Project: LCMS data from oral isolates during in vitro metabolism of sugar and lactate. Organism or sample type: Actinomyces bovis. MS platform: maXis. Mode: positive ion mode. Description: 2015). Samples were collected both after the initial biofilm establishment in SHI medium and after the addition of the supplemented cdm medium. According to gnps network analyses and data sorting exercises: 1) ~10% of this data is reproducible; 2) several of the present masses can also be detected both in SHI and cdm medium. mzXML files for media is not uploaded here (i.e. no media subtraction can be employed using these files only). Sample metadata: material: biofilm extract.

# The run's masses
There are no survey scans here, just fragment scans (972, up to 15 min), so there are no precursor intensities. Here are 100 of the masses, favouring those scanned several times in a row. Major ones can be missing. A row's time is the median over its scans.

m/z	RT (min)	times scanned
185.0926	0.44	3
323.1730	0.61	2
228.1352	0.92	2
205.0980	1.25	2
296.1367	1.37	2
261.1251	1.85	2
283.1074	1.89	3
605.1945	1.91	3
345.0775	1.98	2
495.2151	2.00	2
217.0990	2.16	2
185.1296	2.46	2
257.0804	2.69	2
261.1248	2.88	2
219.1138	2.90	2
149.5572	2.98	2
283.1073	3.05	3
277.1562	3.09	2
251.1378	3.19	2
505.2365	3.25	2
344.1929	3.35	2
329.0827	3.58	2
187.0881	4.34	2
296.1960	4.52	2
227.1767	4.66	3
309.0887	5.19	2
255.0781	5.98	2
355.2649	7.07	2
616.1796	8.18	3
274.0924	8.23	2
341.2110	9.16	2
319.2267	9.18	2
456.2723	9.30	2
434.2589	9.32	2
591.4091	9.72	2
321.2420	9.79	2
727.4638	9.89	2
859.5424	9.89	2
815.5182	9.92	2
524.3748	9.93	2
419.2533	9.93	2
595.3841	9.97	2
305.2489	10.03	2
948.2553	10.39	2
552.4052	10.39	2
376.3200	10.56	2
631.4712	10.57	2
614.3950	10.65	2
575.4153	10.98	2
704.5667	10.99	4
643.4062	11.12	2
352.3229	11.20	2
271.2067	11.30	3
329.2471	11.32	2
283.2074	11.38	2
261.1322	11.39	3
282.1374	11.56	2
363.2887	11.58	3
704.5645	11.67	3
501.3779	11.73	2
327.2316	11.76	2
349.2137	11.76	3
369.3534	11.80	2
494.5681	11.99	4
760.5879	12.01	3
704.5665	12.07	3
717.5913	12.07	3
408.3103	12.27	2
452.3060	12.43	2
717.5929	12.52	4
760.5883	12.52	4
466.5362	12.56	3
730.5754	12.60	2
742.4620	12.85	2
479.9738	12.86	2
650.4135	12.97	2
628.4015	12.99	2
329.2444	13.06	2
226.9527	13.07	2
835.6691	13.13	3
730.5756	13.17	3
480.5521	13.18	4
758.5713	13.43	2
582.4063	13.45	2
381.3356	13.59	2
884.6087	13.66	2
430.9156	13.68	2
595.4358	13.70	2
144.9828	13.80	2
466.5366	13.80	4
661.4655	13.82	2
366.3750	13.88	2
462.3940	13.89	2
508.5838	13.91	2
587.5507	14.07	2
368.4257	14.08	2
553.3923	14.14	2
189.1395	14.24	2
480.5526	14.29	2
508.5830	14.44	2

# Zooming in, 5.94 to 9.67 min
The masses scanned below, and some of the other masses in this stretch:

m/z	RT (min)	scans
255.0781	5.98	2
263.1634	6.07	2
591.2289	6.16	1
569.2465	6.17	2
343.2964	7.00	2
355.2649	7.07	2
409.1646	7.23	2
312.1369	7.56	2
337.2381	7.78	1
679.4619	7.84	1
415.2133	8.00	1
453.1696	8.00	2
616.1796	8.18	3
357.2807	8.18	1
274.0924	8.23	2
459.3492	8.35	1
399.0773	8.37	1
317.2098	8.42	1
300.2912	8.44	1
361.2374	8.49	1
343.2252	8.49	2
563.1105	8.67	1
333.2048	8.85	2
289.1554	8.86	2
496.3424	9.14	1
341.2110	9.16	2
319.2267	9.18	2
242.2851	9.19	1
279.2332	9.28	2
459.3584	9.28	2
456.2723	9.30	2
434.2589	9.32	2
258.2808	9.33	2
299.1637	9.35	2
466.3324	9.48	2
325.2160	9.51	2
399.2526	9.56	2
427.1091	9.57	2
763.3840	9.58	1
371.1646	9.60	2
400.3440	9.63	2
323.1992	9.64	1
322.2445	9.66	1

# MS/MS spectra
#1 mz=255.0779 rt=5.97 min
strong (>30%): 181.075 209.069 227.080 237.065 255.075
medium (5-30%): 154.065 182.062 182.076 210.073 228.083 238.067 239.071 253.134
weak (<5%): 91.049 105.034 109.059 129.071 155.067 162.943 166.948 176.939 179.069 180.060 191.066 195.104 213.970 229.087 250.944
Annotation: Ion C14H11N2O3+, likely [M+H]+ of C14H10N2O3; structure open. (p = 0.94).
Structure candidates for C14H10N2O3 [M+H]+, most likely first:
0.15 9H-Pyrido(3,4-b)indole-3-carboxylic acid, 1-acetyl-, CC(=O)c1nc(C(=O)O)cc2c1[nH]c1ccccc12
0.10 O=C(O)c1cc2c([nH]c3ccccc32)c(C=CO)n1 (in silico)
0.75 other
Annotated peaks:
255.075 C14H11N2O3+ precursor
237.065 C14H9N2O2+
227.080 C13H11N2O2+
209.069 C13H9N2O+
181.075 C12H9N2+
154.065 C11H8N+

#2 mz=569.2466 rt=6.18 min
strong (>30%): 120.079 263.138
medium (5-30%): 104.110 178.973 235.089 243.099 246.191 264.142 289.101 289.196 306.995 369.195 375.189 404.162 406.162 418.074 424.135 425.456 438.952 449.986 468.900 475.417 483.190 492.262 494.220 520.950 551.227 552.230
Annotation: Formula candidates: C28H43O8P2+ 0.10. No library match.

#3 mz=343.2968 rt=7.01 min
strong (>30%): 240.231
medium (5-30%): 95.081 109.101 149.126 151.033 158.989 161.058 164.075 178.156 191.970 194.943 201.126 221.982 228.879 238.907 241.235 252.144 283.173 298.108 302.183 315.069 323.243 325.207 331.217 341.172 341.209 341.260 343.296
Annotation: Best ion formula, uncertain: C19H39N2O3+. (p = 0.69).
Annotated peaks:
343.296 C19H39N2O3+ precursor
240.231 C15H30NO+
149.126 C6H17N2O2+
109.101 C8H13+

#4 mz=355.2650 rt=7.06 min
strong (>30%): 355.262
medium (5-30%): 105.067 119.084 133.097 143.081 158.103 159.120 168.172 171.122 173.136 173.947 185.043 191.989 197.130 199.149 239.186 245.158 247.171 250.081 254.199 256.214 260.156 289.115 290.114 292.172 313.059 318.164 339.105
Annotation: Best ion formula, uncertain: C24H35O2+. This scan alone may not settle the call. Some main peaks are unassigned, so the spectrum may be mixed.

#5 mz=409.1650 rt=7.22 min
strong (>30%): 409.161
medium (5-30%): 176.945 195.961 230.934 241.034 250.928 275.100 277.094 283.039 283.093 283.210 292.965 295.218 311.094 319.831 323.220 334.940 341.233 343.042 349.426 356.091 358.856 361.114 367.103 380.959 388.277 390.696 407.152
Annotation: Best ion formula, uncertain: C22H26NaO6+. This ion alone may not settle the call.

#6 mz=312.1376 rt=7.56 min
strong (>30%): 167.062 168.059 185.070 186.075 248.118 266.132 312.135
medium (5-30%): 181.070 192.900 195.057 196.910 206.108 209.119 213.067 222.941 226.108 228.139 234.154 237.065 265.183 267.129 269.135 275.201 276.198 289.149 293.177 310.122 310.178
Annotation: Best ion formula, uncertain: C17H18N3O3+. This scan alone may not settle the call.

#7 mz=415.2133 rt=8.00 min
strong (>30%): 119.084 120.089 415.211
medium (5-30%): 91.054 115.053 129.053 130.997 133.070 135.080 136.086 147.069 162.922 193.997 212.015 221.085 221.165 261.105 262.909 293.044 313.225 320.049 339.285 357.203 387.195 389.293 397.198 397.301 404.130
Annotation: Composition C24H31O6+; not identified further. (p = 0.96).
Annotated peaks:
415.211 C24H31O6+ precursor
397.198 C24H29O5+
357.203 C22H29O4+
135.080 C9H11O+
130.997 C4H3O5+
129.053 C6H9O3+
119.084 C9H11+
115.053 C9H7+
91.054 C7H7+

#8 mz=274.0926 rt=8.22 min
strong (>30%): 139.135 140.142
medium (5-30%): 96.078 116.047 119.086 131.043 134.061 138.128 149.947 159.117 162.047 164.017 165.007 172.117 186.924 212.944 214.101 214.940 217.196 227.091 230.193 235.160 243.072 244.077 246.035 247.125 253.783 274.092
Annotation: Formula: undetermined. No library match.

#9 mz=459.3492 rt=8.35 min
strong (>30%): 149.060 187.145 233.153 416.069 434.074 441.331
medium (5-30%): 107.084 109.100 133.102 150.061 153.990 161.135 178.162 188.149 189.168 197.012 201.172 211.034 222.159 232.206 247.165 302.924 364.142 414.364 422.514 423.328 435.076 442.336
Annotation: Best ion formula, uncertain: C29H47O4+. Some main peaks are unassigned, so the spectrum may be mixed.

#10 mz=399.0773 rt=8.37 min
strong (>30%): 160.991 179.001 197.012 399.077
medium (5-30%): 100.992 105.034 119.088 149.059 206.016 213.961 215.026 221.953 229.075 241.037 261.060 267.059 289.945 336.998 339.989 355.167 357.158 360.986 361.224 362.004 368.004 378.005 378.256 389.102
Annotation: Formula candidates: C18H15ClF3N2O3+ 0.11. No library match.

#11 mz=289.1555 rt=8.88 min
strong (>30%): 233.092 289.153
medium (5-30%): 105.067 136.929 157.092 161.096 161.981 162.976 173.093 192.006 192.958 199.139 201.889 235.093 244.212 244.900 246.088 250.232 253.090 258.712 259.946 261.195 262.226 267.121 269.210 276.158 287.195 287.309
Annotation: Best ion formula, uncertain: C12H27NaO4P+. This scan alone may not settle the call.

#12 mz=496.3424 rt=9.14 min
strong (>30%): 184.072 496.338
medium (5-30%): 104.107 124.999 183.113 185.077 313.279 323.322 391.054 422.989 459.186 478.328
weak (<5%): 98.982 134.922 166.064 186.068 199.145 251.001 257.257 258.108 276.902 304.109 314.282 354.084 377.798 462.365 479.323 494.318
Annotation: [M+H]+ of LPC 16:0, C24H50NO7P (rule-based lipid annotation).
Annotated peaks:
496.338 C24H51NO7P+ precursor
478.328 C24H49NO6P+
314.282 C22H36N+
258.108 C8H21NO6P+
184.072 C5H15NO4P+
183.113 C7H20O3P+
124.999 C2H6O4P+
104.107 C5H14NO+
98.982 H4O4P+

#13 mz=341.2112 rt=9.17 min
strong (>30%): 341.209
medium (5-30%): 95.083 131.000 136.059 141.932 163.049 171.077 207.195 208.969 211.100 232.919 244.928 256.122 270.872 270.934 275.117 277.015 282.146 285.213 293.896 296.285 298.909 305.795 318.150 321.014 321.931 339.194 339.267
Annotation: Best ion formula, uncertain: C22H29O3+. This scan alone may not settle the call.

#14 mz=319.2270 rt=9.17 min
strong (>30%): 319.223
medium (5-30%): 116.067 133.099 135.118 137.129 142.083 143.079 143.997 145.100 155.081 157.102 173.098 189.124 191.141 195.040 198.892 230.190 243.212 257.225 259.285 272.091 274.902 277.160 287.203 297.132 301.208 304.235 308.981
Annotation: Best ion formula, uncertain: C20H31O3+. Some main peaks are unassigned, so the spectrum may be mixed.

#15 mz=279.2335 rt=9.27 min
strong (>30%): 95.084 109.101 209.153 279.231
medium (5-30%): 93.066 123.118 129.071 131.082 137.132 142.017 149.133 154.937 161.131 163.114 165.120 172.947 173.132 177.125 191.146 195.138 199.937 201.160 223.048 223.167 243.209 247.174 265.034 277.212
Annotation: A weak lead: FA 18:3, C18H30O2, [M+H]+.

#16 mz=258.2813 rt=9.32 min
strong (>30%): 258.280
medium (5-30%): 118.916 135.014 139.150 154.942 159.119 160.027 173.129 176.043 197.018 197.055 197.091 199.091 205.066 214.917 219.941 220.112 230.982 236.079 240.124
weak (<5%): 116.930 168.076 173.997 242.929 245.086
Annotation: Best ion formula, uncertain: C16H36NO+. This scan alone may not settle the call.

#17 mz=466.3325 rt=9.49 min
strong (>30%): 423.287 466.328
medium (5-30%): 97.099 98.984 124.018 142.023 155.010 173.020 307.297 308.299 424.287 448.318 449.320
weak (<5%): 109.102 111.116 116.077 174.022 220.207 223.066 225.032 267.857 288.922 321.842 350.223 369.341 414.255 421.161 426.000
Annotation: Ion C23H49NO6P+, likely [M+H]+ of C23H48NO6P; structure open. (p = 0.95). Class: Glycerophospholipids.
Annotated peaks:
466.328 C23H49NO6P+ precursor
448.318 C23H47NO5P+
423.287 C21H44O6P+
307.297 C21H39O+
173.020 C3H10O6P+
155.010 C3H8O5P+
98.984 H4O4P+
97.099 C7H13+

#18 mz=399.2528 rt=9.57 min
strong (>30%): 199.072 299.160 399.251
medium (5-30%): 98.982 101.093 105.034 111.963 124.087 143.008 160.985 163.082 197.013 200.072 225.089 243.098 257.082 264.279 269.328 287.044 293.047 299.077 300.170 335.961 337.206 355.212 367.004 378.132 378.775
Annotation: [M+H]+ of C18H39O7P; a weak lead is Tri(butoxyethyl)phosphate, CCCCOCCOP(=O)(OCCOCCCC)OCCOCCCC or something close to it. (p = 0.55). Class: Organic phosphoric acids and derivatives.
Structure candidates for C18H39O7P [M+H]+, most likely first:
0.66 Tri(butoxyethyl)phosphate, CCCCOCCOP(=O)(OCCOCCCC)OCCOCCCC
0.12 tris[1-(2-methylpropoxy)ethyl] phosphate, CC(C)COC(C)OP(=O)(OC(C)OCC(C)C)OC(C)OCC(C)C
0.22 other
Annotated peaks:
399.251 C18H40O7P+ precursor
299.160 C12H28O6P+
243.098 C8H20O6P+
225.089 C8H18O5P+
199.072 C6H16O5P+
160.985 CH6O7P+
105.034 C7H5O+
98.982 H4O4P+

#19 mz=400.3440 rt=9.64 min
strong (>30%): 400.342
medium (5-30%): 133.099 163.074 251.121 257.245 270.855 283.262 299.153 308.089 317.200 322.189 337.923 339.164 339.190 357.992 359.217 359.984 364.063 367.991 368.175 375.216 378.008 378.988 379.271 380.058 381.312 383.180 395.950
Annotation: Best ion formula, uncertain: C23H46NO4+. Some main peaks are unassigned, so the spectrum may be mixed.

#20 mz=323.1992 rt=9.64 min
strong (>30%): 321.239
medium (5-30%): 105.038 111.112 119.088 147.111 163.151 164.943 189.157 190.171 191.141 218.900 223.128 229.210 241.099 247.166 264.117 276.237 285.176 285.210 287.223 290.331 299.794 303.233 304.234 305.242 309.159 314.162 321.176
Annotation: Losses from the precursor: HCl to 287.223. Small ions: 147.111 C6H15N2O2+. Formula: undetermined. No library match.

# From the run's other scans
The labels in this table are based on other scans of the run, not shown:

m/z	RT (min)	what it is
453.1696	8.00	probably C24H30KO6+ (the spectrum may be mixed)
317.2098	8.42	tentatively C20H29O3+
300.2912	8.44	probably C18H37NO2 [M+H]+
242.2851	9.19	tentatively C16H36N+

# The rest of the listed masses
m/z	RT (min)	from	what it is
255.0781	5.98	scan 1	probably C14H10N2O3 [M+H]+
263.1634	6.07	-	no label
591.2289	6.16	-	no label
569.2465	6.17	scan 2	no label
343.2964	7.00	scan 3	tentatively C19H39N2O3+
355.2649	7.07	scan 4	tentatively C24H35O2+ (the spectrum may be mixed)
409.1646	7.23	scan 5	tentatively C22H26NaO6+
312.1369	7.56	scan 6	tentatively C17H18N3O3+
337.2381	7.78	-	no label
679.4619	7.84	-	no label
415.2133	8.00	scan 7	C24H31O6+
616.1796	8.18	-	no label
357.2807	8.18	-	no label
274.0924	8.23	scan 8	no label
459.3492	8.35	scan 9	tentatively C29H47O4+ (the spectrum may be mixed)
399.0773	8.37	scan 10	no label
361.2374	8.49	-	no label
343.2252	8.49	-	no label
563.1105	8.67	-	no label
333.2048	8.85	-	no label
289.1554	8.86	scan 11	tentatively C12H27NaO4P+
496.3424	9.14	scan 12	LPC 16:0, C24H50NO7P [M+H]+
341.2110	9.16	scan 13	tentatively C22H29O3+
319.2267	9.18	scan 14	tentatively C20H31O3+ (the spectrum may be mixed)
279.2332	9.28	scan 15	tentatively FA 18:3, C18H30O2 [M+H]+
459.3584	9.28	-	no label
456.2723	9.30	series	likely a PEG-type polymer or detergent, in a series with steps of C2H4O
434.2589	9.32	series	likely a PEG-type polymer or detergent, in a series with steps of C2H4O
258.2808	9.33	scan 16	tentatively C16H36NO+
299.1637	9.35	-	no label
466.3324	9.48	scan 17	probably C23H48NO6P [M+H]+
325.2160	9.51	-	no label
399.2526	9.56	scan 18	tentatively Tri(butoxyethyl)phosphate or an isomer, C18H39O7P [M+H]+, usually a lab contaminant
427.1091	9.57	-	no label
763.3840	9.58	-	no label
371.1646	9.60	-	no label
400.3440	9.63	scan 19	tentatively C23H46NO4+ (the spectrum may be mixed)
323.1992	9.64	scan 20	no label
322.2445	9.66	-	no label